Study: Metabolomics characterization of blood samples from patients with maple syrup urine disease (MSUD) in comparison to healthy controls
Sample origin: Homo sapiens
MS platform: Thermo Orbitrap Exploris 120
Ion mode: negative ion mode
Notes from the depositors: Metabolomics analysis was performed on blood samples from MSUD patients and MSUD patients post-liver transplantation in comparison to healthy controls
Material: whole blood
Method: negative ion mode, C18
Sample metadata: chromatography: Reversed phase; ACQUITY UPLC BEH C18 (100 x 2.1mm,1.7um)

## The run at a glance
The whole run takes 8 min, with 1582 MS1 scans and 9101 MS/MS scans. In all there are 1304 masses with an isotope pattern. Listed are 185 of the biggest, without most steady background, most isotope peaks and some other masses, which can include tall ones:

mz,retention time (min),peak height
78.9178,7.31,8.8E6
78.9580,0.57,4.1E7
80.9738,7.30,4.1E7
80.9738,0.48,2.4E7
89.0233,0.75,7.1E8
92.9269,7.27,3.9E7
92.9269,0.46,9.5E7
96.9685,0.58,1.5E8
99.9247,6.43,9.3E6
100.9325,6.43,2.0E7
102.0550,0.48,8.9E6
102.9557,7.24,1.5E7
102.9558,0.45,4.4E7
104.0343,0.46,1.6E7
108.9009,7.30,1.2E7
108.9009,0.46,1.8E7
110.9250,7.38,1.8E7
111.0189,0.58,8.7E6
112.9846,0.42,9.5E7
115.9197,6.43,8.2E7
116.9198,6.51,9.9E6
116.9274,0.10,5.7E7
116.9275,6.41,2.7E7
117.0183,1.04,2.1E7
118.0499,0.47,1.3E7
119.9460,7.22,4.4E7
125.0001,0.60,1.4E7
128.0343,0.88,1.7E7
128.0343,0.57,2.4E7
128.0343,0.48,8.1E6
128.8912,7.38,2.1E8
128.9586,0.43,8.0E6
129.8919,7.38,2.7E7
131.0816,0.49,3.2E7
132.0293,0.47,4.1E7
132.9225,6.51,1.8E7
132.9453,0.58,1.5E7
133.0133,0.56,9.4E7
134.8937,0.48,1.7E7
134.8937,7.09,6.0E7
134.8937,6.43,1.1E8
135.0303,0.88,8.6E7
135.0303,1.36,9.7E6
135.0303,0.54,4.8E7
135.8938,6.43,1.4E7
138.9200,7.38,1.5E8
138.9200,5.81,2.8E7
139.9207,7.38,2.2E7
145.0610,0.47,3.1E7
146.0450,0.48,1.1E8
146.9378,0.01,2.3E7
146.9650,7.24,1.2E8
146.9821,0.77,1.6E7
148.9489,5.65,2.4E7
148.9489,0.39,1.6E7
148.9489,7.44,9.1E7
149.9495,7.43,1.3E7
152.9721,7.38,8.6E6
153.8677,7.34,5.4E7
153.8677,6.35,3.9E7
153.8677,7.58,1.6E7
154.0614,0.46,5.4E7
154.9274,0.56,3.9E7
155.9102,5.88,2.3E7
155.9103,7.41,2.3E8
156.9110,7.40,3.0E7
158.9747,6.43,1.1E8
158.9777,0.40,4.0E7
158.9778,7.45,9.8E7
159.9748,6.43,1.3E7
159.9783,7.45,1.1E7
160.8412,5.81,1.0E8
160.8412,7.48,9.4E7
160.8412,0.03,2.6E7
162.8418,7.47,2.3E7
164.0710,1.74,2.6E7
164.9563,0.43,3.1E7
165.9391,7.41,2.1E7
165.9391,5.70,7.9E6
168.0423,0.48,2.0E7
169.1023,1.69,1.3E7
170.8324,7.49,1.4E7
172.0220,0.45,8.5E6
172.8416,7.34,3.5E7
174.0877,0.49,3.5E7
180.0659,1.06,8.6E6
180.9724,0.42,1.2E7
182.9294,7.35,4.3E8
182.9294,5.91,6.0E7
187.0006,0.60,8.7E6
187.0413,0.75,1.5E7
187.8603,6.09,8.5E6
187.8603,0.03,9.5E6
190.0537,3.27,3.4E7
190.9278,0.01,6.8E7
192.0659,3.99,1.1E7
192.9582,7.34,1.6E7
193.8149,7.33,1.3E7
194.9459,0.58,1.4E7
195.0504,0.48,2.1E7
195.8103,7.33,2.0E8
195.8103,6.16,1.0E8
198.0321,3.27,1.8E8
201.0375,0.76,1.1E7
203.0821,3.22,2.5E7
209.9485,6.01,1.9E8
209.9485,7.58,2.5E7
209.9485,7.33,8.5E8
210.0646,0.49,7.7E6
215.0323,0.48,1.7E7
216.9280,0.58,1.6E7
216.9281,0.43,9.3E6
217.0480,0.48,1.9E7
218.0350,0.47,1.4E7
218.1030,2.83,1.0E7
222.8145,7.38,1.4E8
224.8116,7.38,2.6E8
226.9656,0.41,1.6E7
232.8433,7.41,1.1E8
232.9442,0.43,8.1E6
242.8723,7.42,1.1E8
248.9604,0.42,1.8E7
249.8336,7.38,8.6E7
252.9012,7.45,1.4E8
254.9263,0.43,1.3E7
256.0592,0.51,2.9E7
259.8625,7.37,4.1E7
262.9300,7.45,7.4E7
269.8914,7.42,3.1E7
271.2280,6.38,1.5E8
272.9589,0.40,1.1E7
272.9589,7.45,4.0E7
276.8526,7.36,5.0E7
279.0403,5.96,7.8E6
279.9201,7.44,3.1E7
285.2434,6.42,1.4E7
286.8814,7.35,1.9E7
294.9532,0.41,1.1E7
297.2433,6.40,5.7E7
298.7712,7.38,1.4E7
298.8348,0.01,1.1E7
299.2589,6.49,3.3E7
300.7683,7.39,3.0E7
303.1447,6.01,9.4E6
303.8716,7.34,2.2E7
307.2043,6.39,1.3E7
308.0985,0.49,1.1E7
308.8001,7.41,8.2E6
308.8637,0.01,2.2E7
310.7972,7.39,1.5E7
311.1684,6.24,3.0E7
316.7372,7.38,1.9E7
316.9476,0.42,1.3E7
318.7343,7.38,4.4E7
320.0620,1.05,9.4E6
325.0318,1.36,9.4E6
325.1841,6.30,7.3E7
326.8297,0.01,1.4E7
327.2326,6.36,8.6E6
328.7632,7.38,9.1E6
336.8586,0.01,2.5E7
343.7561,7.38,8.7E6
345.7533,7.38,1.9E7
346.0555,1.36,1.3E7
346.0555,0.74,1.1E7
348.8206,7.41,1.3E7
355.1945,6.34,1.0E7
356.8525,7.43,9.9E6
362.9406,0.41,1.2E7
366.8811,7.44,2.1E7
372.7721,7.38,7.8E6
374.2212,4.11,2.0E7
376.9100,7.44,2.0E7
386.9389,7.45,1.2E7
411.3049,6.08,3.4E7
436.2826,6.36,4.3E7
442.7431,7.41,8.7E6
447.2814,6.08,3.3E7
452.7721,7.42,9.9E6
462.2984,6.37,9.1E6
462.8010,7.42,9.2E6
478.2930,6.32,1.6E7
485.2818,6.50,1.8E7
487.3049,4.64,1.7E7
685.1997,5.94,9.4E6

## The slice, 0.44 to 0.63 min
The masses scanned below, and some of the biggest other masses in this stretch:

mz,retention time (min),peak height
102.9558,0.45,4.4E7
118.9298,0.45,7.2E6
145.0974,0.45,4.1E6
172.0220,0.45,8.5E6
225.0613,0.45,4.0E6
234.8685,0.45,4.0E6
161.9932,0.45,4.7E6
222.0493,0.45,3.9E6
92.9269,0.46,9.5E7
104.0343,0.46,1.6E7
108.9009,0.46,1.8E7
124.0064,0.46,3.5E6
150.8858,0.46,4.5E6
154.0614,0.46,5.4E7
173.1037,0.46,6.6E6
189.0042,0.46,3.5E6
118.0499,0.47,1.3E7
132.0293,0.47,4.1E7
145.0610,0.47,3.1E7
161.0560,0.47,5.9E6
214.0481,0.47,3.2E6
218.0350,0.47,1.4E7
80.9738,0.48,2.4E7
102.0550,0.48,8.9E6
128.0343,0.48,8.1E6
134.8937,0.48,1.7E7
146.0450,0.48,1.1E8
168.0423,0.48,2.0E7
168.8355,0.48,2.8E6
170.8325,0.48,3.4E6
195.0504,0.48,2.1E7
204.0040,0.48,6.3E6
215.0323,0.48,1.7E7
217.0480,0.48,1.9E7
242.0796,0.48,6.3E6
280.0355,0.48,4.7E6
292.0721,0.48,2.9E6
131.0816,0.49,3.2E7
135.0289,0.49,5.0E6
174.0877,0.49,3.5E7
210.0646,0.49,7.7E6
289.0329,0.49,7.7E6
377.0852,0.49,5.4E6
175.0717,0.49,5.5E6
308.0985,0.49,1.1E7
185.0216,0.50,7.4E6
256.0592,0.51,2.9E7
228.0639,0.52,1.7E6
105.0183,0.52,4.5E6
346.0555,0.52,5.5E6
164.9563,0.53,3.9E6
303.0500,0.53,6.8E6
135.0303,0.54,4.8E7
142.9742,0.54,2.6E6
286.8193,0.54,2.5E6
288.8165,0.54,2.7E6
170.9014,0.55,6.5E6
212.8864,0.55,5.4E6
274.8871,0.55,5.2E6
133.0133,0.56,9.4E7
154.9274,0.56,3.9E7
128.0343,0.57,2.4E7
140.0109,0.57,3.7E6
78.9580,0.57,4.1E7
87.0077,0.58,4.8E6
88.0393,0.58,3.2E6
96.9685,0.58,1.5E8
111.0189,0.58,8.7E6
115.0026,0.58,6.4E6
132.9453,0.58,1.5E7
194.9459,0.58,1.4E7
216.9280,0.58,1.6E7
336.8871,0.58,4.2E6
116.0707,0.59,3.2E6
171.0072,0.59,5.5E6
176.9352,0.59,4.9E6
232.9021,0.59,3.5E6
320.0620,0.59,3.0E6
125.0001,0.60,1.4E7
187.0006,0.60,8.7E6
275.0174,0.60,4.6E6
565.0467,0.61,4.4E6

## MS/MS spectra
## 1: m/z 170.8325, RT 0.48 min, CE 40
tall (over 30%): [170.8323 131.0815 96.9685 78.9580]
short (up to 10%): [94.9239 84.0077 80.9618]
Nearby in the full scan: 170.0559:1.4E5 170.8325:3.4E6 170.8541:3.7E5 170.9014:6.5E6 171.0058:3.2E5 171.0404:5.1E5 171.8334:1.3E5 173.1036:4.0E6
Likely inorganic or metal-containing ion. Estimated probability 0.80. The spectrum may be mixed.

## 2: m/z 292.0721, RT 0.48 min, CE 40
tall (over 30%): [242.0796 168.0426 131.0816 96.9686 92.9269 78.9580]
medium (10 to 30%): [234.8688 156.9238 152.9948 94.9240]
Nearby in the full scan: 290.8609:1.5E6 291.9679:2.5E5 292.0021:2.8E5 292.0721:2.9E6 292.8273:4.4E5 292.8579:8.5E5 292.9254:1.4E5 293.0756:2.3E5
Ion formula probably C8H20ClNO6P-.

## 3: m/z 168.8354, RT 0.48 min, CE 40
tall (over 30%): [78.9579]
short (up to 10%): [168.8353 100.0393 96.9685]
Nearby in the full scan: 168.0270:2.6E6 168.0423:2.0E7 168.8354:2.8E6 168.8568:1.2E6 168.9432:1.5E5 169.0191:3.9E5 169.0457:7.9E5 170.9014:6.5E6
Likely inorganic or metal-containing ion. Estimated probability 0.80. The spectrum may be mixed.

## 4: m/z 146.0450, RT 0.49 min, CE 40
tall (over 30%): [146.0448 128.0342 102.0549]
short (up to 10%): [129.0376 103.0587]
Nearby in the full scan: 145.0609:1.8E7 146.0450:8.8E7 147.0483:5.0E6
[M-H]- of C5H9NO4, probably glutamic acid, NC(CCC(=O)O)C(=O)O. Estimated probability 0.82. Likely class: Carboxylic acids and derivatives.
Fragment ions: 102.0549 C4H8NO2-; 128.0342 C5H6NO3-; 146.0448 precursor
Structure candidates for C5H9NO4 [M-H]-, most likely first: glutamic acid, NC(CCC(=O)O)C(=O)O (82%); none of these (18%)

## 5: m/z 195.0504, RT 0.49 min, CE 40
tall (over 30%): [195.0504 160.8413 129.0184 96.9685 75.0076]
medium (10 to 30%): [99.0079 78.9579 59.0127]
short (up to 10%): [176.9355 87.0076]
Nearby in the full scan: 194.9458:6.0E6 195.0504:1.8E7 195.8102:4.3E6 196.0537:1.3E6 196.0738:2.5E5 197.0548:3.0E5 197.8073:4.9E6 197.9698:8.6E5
[M-H]- of C6H12O7; a weak lead is Gluconic acid, O=C(O)C(O)C(O)C(O)C(O)CO or something close to it.

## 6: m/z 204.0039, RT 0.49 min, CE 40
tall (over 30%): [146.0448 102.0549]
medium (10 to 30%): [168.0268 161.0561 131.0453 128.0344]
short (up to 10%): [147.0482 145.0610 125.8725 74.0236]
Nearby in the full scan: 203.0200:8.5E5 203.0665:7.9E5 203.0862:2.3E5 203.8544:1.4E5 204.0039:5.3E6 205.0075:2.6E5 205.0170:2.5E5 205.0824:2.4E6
Losses from the precursor: HCl to 168.0268. Formula: undetermined. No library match.

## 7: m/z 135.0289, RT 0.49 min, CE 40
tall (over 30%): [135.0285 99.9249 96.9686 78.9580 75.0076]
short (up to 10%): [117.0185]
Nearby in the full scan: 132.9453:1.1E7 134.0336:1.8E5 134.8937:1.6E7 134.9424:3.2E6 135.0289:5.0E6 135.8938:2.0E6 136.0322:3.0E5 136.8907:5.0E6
Ion formula probably C4H7O5-. The spectrum may be mixed.

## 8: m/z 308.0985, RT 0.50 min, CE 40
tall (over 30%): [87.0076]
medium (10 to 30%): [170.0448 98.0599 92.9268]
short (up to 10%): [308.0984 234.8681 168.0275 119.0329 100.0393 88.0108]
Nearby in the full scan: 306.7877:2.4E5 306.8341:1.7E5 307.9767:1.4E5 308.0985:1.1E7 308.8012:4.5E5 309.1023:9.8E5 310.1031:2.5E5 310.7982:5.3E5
N-acetylneuraminate, C11H19NO9, [M-H]-, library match (level 2). SMILES CC(=O)NC1C(O)CC(O)(C(=O)O)OC1C(O)C(O)CO Alternative with the same formula: Aceneuramic acid (CC(=O)NC(C(O)CC(=O)C(=O)O)C(O)C(O)C(O)CO). Belongs to Organooxygen compounds.
Fragment ions: 87.0076 C3H3O3-; 98.0599 C5H8NO-; 100.0393 C4H6NO2-; 170.0448 C7H8NO4-; 308.0984 precursor

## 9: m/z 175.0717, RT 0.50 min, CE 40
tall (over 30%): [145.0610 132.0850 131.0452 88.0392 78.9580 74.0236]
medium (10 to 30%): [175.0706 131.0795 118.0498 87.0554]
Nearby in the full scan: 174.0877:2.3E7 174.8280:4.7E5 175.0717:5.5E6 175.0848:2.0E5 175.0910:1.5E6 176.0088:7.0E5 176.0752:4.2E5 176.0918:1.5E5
Ion formula probably C6H11N2O4-. Estimated probability 0.54.
Fragment ions: 74.0236 C2H4NO2-; 87.0554 C3H7N2O-; 88.0392 C3H6NO2-; 118.0498 C4H8NO3-; 131.0452 C4H7N2O3-; 145.0610 C5H9N2O3-; 175.0706 precursor
Structure candidates for C6H12N2O4 [M-H]-, most likely first: Glycyl-dl-threonine, CC(O)C(NC(=O)CN)C(=O)O (17%); H-Thr-Gly-OH, CC(O)C(N)C(=O)NCC(=O)O (3%); none of these (80%)

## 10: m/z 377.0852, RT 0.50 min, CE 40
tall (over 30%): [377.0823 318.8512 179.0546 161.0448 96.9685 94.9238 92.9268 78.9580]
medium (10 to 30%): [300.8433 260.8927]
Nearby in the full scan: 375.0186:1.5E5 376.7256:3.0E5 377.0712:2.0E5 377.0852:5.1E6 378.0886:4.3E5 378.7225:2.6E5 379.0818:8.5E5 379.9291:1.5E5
Ion formula probably C12H22ClO11-.

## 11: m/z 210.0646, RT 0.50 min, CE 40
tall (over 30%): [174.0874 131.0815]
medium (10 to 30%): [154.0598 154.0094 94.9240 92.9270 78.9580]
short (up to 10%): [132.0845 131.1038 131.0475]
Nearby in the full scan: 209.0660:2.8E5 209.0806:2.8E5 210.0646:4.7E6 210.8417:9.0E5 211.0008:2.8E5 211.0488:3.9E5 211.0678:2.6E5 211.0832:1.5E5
Citrulline, NC(=O)NCCCC(N)C(=O)O; C6H13N3O3, [M+Cl]-. No standard was run. Estimated probability 0.97. Likely class: Carboxylic acids and derivatives.
Fragment ions: 78.9580 CClO2-; 131.0815 C5H11N2O2-; 174.0874 C6H12N3O3-
Structure candidates for C6H13N3O3 [M+Cl]-, most likely first: Citrulline, NC(=O)NCCCC(N)C(=O)O (97%); none of these (3%)

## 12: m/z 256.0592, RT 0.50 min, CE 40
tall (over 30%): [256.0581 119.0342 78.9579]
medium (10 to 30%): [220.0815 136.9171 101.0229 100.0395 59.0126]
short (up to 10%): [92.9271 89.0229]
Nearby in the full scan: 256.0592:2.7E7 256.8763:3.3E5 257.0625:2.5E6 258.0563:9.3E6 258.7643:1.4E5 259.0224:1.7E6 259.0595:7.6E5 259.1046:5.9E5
[M+Cl]- of C8H15NO6; a weak lead is N-acetylglucosamine, CC(=O)NC1C(O)OC(CO)C(O)C1O or something close to it. Estimated probability 0.61. Likely class: Organooxygen compounds.
Fragment ions: 59.0126 C2H3O2-; 78.9579 CClO2-; 89.0229 C3H5O3-; 100.0395 C4H6NO2-; 101.0229 C4H5O3-; 119.0342 C4H7O4-; 220.0815 C8H14NO6-; 256.0581 precursor
Structure candidates for C8H15NO6 [M+Cl]-, most likely first: N-acetylglucosamine, CC(=O)NC1C(O)OC(CO)C(O)C1O (18%); N-Acetyl-D-Mannosamine, CC(=O)NC(C=O)C(O)C(O)C(O)CO (18%); none of these (64%)

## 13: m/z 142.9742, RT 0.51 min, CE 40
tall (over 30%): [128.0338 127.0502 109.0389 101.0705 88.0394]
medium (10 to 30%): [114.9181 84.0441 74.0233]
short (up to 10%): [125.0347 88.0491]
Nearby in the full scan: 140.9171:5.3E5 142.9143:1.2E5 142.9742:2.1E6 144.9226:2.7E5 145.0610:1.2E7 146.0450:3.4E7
Formula: undetermined. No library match.

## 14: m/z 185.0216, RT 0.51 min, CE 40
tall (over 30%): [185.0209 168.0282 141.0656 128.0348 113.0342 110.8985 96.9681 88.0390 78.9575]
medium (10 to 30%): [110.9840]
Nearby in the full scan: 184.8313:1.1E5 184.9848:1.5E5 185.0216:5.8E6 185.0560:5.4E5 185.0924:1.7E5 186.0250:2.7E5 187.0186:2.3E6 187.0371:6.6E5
Ion formula probably C4H10O6P-. Another ion of the same compound would help confirm this.

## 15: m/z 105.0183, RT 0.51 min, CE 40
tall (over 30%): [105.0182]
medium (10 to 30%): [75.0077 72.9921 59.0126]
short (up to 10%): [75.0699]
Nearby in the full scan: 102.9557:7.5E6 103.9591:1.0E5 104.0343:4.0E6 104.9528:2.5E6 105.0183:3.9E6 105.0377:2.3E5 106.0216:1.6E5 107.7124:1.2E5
Ion formula probably C3H5O4-. Estimated probability 0.85.
Fragment ions: 59.0126 C2H3O2-; 72.9921 C2HO3-; 75.0077 C2H3O3-; 105.0182 precursor

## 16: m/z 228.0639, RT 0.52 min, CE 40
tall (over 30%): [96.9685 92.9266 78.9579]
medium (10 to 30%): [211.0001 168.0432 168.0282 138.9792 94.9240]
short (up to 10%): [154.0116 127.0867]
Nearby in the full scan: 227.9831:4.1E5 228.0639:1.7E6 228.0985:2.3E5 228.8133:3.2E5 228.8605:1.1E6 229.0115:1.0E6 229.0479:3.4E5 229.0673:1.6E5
The ion is C6H15NO6P-. Estimated probability 1.00. Likely class: Organic phosphoric acids and derivatives.
Fragment ions: 78.9579 O3P-; 96.9685 H2O4P-; 138.9792 C2H4O5P-

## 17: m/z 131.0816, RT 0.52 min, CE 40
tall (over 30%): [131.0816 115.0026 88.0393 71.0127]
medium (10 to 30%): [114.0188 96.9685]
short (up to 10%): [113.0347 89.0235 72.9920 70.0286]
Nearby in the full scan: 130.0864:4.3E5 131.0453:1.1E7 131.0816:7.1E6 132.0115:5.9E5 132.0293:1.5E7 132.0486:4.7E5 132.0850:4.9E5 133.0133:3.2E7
Ion C5H11N2O2-, likely [M-H]- of C5H12N2O2; structure open. Much of the strong signal is not assigned to this ion. The spectrum may be mixed.

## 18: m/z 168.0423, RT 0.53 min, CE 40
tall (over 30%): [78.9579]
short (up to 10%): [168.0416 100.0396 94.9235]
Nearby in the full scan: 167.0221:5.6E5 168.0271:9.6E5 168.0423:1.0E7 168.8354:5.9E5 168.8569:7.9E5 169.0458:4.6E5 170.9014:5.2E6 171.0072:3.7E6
[M-H]- of C4H12NO4P; best candidate, uncertain: Demanyl phosphate, CN(C)CCOP(=O)(O)O. Estimated probability 0.67. Likely class: Organic phosphoric acids and derivatives.
Fragment ions: 78.9579 O3P-; 168.0416 precursor
Structure candidates for C4H12NO4P [M-H]-, most likely first: Demanyl phosphate, CN(C)CCOP(=O)(O)O (67%); none of these (33%)

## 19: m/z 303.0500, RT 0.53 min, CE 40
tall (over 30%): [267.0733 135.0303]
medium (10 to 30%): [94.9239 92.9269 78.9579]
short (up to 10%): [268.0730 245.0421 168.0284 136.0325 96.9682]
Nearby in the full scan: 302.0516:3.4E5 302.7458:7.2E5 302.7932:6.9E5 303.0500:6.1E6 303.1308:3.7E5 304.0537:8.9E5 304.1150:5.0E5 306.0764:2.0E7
[M+Cl]- of C10H12N4O5; best candidate, uncertain: Inosine, O=c1nc[nH]c2c1ncn2C1OC(CO)C(O)C1O.

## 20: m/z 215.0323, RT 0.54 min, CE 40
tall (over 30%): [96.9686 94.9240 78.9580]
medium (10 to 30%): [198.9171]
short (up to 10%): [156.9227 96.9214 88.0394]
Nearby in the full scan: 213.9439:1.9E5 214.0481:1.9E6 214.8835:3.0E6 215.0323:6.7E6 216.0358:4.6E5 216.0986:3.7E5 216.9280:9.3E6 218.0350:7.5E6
[M-H]- of C5H13O7P; best candidate, uncertain: 2-C-Methylerythritol 4-phosphate, CC(O)(CO)C(O)COP(=O)(O)O. Estimated probability 0.56. Likely class: Organic phosphoric acids and derivatives.
Fragment ions: 78.9580 O3P-; 96.9686 H2O4P-
Structure candidates for C5H13O7P [M-H]-, most likely first: 2-C-Methylerythritol 4-phosphate, CC(O)(CO)C(O)COP(=O)(O)O (56%); [(3S,4R)-3,4,5-trihydroxypentyl] dihydrogen phosphate, O=P(O)(O)OCCC(O)C(O)CO (in silico) (3%); none of these (41%)

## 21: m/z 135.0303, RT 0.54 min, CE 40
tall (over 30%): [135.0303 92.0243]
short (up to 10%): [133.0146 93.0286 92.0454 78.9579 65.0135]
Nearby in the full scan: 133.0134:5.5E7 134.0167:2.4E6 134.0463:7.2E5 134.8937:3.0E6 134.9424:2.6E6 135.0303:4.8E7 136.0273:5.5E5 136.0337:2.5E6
The ion is C5H3N4O-. Estimated probability 0.98. Likely class: Imidazopyrimidines. This scan alone may not settle the call.
Fragment ions: 65.0135 C3HN2-; 92.0243 C4H2N3-; 135.0303 precursor

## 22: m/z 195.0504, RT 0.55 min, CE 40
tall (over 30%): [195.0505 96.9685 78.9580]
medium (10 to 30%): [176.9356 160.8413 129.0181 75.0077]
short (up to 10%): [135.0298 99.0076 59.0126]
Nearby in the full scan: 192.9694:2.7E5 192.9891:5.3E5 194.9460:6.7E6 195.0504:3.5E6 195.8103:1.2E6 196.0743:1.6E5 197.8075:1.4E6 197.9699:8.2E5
The ion is C6H11O7-. This scan alone may not settle the call. Much of the strong signal is not assigned to this ion. The spectrum may be mixed.

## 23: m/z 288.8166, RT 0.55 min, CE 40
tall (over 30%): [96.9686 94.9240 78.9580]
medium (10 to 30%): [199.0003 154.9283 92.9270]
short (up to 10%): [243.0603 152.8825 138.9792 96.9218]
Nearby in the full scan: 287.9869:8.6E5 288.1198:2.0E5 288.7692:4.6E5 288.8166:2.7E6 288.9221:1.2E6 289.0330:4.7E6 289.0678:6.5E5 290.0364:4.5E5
Likely inorganic or metal-containing ion. Estimated probability 0.80. The spectrum may be mixed.

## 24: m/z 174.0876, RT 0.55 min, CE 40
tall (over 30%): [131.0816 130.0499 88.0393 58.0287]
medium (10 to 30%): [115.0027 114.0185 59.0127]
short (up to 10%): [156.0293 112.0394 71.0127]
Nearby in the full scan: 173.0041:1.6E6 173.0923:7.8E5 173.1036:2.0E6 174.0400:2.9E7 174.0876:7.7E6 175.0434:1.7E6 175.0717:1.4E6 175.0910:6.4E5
Comes out with scan 11, and the two masses fit one molecule, C6H13N3O3, as [M+Cl]- there and [M-H]- here. [M-H]- of C6H13N3O3, probably Citrulline, NC(=O)NCCCC(N)C(=O)O. Estimated probability 0.72. Likely class: Carboxylic acids and derivatives. The spectrum may be mixed.
Fragment ions: 58.0287 C2H4NO-; 59.0127 C2H3O2- acetate or sugar cross-ring ion; 71.0127 C3H3O2-; 88.0393 C3H6NO2-; 112.0394 C5H6NO2-; 114.0185 C4H4NO3-; 130.0499 C5H8NO3-; 131.0816 C5H11N2O2-
Structure candidates for C6H13N3O3 [M-H]-, most likely first: Citrulline, NC(=O)NCCCC(N)C(=O)O (72%); none of these (28%)

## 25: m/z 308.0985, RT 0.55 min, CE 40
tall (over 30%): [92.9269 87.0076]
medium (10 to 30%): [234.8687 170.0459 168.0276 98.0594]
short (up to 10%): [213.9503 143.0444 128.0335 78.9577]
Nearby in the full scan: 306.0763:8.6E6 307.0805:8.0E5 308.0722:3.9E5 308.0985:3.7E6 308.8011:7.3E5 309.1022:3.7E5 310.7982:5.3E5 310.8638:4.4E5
The ion is C11H18NO9-. This scan alone may not settle the call.

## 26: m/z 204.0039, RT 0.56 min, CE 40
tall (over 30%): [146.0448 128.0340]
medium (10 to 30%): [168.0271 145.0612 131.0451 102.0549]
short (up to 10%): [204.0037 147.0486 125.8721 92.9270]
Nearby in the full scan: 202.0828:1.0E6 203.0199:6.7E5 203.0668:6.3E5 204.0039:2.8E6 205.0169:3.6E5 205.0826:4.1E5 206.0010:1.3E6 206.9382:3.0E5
Losses from the precursor: HCl to 168.0271. Formula: undetermined. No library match.

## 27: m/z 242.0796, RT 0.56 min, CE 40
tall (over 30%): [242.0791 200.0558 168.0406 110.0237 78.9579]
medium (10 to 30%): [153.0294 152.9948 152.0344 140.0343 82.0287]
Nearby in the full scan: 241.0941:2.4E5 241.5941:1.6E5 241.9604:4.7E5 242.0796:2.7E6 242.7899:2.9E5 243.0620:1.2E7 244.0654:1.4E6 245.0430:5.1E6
The ion is C7H17NO6P-. Estimated probability 0.98. Likely class: Organic phosphoric acids and derivatives. This scan alone may not settle the call.
Fragment ions: 78.9579 O3P-; 82.0287 C4H4NO-; 110.0237 C5H4NO2-; 140.0343 C6H6NO3-; 152.0344 C7H6NO3-; 152.9948 C3H6O5P-; 242.0791 precursor

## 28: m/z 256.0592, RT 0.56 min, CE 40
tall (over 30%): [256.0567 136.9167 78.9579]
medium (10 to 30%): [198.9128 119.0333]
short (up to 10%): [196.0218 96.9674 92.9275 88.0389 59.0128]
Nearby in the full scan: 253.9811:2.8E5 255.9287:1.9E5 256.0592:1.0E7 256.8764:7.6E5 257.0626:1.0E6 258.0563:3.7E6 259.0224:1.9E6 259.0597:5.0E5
[M+Cl]- of C8H15NO6; a weak lead is N-acetylglucosamine, CC(=O)NC1C(O)OC(CO)C(O)C1O or something close to it. Estimated probability 0.59. Likely class: Organooxygen compounds. This scan alone may not settle the call.
Fragment ions: 59.0128 C2H3O2-; 78.9579 CClO2-; 88.0389 C3H6NO2-; 119.0333 C4H7O4-; 256.0567 precursor
Structure candidates for C8H15NO6 [M+Cl]-, most likely first: N-acetylglucosamine, CC(=O)NC1C(O)OC(CO)C(O)C1O (15%); N-Acetyl-D-Mannosamine, CC(=O)NC(C=O)C(O)C(O)C(O)CO (15%); none of these (70%)

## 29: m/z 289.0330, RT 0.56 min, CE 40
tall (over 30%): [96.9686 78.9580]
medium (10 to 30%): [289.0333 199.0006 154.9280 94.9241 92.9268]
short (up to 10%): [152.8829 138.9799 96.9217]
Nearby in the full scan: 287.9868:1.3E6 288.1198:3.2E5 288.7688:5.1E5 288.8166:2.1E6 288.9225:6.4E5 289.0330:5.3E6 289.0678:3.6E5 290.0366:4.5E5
Ion C7H14O10P-, likely [M-H]- of C7H15O10P; structure open. Estimated probability 0.99. Likely class: Organooxygen compounds.
Fragment ions: 78.9580 O3P-; 96.9686 H2O4P-; 138.9799 C2H4O5P-; 199.0006 C4H8O7P-; 289.0333 precursor
Structure candidates for C7H15O10P [M-H]-, most likely first: O=CC(O)C(O)C(O)C(O)C(O)COP(=O)(O)O (11%); O=P(O)(O)OCC1OC(O)(CO)C(O)C(O)C1O (6%); none of these (83%)

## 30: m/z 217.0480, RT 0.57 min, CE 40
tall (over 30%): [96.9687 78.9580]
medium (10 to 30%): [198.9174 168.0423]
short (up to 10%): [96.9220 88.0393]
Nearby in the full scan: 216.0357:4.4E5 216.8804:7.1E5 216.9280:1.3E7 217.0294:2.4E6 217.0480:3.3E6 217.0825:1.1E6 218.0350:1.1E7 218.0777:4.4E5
Likely inorganic or metal-containing ion. Estimated probability 0.80. The spectrum may be mixed.

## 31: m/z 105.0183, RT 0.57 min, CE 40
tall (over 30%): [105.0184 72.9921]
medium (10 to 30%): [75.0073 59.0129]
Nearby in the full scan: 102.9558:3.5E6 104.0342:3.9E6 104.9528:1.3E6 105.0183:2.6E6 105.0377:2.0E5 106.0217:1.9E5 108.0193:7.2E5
Ion formula probably C3H5O4-. Estimated probability 0.85.
Fragment ions: 59.0129 C2H3O2-; 72.9921 C2HO3-; 75.0073 C2H3O3-; 105.0184 precursor

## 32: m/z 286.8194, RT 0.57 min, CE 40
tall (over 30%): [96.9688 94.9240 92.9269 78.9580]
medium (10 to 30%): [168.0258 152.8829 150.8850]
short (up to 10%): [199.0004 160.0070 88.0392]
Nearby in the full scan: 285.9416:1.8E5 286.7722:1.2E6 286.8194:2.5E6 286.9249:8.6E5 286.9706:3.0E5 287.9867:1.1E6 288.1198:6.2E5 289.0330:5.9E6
Likely inorganic or metal-containing ion. Estimated probability 0.80.

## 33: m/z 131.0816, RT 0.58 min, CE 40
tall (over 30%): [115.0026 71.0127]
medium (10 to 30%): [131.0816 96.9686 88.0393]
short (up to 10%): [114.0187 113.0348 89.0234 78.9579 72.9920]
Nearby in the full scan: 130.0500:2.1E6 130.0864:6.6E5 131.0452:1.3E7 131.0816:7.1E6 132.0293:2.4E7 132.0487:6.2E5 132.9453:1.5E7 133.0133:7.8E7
Ion C5H11N2O2-, likely [M-H]- of C5H12N2O2; structure open. Much of the strong signal is not assigned to this ion. The spectrum may be mixed.

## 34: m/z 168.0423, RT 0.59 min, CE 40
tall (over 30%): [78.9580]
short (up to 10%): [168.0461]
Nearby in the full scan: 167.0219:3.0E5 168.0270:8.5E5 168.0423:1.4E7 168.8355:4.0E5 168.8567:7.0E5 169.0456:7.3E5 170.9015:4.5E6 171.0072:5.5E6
[M-H]- of C4H12NO4P; best candidate, uncertain: Demanyl phosphate, CN(C)CCOP(=O)(O)O. Estimated probability 0.67. Likely class: Organic phosphoric acids and derivatives.
Fragment ions: 78.9580 O3P-
Structure candidates for C4H12NO4P [M-H]-, most likely first: Demanyl phosphate, CN(C)CCOP(=O)(O)O (67%); none of these (33%)

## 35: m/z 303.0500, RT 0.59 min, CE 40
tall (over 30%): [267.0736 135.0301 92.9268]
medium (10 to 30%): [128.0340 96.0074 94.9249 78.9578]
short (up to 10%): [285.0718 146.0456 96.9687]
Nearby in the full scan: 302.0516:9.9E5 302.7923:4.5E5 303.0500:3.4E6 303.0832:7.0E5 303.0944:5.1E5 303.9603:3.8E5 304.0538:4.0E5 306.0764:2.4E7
[M+Cl]- of C10H12N4O5; best candidate, uncertain: Inosine, O=c1nc[nH]c2c1ncn2C1OC(CO)C(O)C1O. Estimated probability 0.60. Likely class: Purine nucleosides.
Fragment ions: 78.9578 CClO2-; 96.9687 CH2ClO3-; 128.0340 C5H6NO3-; 135.0301 C5H3N4O-; 146.0456 C5H8NO4-
Structure candidates for C10H12N4O5 [M+Cl]-, most likely first: Inosine, O=c1nc[nH]c2c1ncn2C1OC(CO)C(O)C1O (60%); Allopurinol riboside, OCC1OC(n2ncc3c(O)ncnc32)C(O)C1O (3%); none of these (37%)

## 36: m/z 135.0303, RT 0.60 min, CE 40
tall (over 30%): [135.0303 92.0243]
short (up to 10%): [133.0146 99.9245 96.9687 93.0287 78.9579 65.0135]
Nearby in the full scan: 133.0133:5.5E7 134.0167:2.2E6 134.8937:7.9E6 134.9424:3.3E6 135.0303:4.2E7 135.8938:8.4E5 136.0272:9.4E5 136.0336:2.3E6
The ion is C5H3N4O-. Estimated probability 0.96. Likely class: Imidazopyrimidines. This scan alone may not settle the call.
Fragment ions: 65.0135 C3HN2-; 92.0243 C4H2N3-; 135.0303 precursor

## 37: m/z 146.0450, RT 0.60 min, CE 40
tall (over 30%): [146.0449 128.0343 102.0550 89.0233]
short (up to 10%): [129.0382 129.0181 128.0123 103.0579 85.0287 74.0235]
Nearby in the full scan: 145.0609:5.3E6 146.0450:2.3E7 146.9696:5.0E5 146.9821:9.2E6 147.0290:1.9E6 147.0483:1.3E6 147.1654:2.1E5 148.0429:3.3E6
Ion C5H8NO4-, likely [M-H]- of C5H9NO4; structure open. Estimated probability 0.87.
Fragment ions: 74.0235 C2H4NO2-; 89.0233 C3H5O3-; 102.0550 C4H8NO2-; 128.0343 C5H6NO3-; 129.0181 C5H5O4-; 146.0449 precursor
Structure candidates for C5H9NO4 [M-H]-, most likely first: glutamic acid, NC(CCC(=O)O)C(=O)O (38%); none of these (62%)

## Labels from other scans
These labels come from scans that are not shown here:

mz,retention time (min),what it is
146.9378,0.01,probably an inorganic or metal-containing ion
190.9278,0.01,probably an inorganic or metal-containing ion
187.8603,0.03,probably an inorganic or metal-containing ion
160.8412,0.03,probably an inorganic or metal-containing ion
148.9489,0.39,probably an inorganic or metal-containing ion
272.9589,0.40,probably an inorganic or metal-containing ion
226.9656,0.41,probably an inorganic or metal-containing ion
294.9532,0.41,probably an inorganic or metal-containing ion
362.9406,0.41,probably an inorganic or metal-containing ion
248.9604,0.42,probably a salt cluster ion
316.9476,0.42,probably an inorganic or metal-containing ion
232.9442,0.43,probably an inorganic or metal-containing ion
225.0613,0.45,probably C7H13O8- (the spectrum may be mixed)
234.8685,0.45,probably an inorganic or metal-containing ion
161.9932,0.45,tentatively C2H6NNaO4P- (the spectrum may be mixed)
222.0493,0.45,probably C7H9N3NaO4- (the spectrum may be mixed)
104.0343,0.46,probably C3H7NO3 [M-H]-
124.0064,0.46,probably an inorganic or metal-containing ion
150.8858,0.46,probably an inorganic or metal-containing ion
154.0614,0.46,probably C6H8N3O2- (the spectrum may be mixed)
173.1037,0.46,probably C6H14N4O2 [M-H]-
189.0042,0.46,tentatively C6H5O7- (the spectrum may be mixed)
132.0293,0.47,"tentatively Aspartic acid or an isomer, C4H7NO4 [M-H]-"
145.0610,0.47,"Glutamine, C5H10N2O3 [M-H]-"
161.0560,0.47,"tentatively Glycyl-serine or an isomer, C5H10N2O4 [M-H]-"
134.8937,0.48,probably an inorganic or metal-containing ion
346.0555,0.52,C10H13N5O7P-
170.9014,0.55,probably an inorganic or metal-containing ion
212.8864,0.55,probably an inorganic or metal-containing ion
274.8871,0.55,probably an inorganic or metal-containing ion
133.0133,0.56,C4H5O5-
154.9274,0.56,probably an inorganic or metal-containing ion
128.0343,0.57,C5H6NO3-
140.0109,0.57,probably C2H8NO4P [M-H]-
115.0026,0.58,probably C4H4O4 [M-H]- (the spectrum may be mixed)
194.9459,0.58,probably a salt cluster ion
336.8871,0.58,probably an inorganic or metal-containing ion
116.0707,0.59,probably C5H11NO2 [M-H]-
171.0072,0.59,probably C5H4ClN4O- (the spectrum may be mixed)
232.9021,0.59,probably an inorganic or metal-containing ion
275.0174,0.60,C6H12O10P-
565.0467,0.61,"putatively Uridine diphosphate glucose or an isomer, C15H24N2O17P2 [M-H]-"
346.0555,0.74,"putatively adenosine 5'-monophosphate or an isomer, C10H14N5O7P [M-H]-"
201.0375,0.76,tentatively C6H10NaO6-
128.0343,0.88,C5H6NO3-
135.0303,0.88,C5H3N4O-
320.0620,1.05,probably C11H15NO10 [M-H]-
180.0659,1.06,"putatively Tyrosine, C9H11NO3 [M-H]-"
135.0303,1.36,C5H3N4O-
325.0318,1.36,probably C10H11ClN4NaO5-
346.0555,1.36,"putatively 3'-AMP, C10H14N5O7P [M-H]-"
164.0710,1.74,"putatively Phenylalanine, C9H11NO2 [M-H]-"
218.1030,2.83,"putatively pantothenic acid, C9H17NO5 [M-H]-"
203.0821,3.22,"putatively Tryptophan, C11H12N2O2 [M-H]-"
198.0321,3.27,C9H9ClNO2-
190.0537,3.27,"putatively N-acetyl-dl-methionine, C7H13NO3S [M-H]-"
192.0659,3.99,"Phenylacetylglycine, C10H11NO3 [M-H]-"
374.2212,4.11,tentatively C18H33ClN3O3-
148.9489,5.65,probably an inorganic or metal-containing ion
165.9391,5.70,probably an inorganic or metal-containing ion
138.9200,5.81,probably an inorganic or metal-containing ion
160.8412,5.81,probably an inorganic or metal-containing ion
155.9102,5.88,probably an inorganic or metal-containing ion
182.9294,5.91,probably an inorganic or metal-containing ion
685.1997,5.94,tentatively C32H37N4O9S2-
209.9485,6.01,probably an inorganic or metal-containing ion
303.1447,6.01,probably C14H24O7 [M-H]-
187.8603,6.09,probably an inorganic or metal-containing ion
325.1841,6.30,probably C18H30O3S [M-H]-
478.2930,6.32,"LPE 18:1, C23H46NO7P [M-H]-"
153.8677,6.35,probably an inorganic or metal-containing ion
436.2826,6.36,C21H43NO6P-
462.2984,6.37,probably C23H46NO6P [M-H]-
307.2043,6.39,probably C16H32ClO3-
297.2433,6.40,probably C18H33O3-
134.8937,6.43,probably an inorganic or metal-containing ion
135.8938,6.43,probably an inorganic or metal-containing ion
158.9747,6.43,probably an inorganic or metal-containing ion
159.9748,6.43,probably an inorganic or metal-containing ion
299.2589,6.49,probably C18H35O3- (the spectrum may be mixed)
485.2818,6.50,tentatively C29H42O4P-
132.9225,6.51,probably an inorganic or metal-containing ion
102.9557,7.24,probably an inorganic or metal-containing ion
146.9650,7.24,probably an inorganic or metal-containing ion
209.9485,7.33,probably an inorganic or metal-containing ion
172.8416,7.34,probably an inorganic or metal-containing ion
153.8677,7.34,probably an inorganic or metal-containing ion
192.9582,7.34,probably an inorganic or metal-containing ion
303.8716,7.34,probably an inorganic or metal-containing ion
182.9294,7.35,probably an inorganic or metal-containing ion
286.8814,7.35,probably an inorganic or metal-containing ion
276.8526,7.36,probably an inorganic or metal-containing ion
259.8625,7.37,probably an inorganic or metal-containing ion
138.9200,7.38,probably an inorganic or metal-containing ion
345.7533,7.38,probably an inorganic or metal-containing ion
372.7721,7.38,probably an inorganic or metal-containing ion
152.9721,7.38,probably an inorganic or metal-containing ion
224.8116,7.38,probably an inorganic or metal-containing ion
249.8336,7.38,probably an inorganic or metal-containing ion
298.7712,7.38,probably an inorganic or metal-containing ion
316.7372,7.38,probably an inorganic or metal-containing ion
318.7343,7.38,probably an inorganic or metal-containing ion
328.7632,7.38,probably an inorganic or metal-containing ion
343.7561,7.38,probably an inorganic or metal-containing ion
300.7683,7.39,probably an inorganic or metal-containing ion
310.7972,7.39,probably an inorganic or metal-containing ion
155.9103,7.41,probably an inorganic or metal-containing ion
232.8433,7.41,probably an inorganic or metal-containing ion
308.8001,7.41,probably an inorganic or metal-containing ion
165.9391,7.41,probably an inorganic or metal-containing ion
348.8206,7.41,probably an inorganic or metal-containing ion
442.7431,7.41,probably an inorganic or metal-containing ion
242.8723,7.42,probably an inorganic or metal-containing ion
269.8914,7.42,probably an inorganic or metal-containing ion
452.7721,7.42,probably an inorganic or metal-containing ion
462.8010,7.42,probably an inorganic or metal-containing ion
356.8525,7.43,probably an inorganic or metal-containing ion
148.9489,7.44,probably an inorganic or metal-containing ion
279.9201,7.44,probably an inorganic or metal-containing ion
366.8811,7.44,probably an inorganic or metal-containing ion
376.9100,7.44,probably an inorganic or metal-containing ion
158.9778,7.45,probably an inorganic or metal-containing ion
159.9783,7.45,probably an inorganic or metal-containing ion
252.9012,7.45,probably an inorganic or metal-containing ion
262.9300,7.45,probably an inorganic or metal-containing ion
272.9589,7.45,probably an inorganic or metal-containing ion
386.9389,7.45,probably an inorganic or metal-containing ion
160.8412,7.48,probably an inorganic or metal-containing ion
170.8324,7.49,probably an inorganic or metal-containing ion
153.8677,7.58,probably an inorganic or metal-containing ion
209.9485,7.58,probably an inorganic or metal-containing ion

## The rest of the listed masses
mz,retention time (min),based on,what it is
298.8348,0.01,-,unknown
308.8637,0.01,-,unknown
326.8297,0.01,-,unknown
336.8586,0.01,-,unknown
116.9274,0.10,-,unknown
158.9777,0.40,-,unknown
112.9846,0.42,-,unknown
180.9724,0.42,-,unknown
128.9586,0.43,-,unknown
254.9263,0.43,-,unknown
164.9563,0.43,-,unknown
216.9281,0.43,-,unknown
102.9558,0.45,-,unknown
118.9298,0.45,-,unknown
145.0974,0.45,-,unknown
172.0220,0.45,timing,probably [M-H+HCOONa]- of the molecule that gives 104.0343 (C3H7NO3)
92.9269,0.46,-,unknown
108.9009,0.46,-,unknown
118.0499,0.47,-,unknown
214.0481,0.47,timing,probably [M+HCOO]- of the molecule that gives 168.0423 (tentatively Demanyl phosphate)
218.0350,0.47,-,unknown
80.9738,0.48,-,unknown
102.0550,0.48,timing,probably an in-source fragment of the molecule that gives 146.0450 (likely glutamic acid)
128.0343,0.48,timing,probably [M-H-H2O]- of the molecule that gives 146.0450 (likely glutamic acid)
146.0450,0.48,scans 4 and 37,"likely glutamic acid, C5H9NO4 [M-H]-"
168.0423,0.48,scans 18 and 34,"tentatively Demanyl phosphate, C4H12NO4P [M-H]-"
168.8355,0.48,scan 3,probably an inorganic or metal-containing ion
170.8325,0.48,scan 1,probably an inorganic or metal-containing ion
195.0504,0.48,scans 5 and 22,"tentatively Gluconic acid or an isomer, C6H12O7 [M-H]-"
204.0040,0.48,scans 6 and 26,unknown
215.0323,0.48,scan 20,"tentatively 2-C-Methylerythritol 4-phosphate, C5H13O7P [M-H]-"
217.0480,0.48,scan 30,probably an inorganic or metal-containing ion
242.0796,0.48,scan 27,probably C7H17NO6P-
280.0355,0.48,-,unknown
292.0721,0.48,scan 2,tentatively C8H20ClNO6P-
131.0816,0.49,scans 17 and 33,probably C5H12N2O2 [M-H]- (the spectrum may be mixed)
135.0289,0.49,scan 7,tentatively C4H7O5- (the spectrum may be mixed)
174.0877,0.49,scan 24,"likely Citrulline, C6H13N3O3 [M-H]- (the spectrum may be mixed)"
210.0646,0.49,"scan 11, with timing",probably [M+Cl]- of the molecule that gives 174.0877 (likely Citrulline)
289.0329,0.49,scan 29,probably C7H15O10P [M-H]-
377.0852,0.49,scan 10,tentatively C12H22ClO11-
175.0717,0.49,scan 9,tentatively C6H11N2O4-
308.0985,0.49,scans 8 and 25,"putatively N-acetylneuraminate or an isomer, C11H19NO9 [M-H]-"
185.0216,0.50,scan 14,tentatively C4H10O6P-
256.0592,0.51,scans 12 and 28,"tentatively N-acetylglucosamine or an isomer, C8H15NO6 [M+Cl]-"
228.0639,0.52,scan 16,C6H15NO6P-
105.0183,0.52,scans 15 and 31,tentatively C3H5O4-
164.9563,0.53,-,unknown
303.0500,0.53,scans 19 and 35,"tentatively Inosine, C10H12N4O5 [M+Cl]-"
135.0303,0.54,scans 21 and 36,probably C5H3N4O-
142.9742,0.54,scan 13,unknown
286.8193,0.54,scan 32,probably an inorganic or metal-containing ion
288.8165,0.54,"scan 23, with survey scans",probably an isotope peak of 286.8193
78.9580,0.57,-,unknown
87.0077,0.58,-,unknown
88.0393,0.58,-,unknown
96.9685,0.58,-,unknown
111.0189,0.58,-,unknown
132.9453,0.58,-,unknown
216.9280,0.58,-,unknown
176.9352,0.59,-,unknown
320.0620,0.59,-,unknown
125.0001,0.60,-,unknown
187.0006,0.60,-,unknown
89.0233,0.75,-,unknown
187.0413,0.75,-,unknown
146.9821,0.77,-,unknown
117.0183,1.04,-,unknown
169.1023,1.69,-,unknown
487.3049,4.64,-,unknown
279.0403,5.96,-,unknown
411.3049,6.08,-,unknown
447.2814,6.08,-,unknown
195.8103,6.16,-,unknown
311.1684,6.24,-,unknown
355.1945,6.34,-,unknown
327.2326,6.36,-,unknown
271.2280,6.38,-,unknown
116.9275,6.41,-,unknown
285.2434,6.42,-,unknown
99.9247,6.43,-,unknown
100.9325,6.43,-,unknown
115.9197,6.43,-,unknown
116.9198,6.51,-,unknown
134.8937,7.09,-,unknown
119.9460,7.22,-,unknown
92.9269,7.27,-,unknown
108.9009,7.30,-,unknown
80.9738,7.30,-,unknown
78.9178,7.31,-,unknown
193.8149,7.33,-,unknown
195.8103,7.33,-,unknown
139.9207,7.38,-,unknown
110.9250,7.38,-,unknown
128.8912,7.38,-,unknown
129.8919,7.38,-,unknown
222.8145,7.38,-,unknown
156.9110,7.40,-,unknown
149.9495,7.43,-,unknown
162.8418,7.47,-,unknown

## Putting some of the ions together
- At 0.46 min, 2 masses probably come from one molecule, C3H7NO3: 104.0343 [M-H]- and 172.0220 [M-H+HCOONa]-.
- At 0.48 min, 3 masses probably come from one molecule, likely glutamic acid (C5H9NO4): 146.0450 [M-H]-, 128.0343 [M-H-H2O]- and 102.0550 fragment.
- At 0.48 min, 2 masses probably come from one molecule, tentatively Demanyl phosphate (C4H12NO4P): 168.0423 [M-H]- and 214.0481 [M+HCOO]-.
- At 0.49 min, 2 masses probably come from one molecule, likely Citrulline (C6H13N3O3): 174.0877 [M-H]- and 210.0646 [M+Cl]-.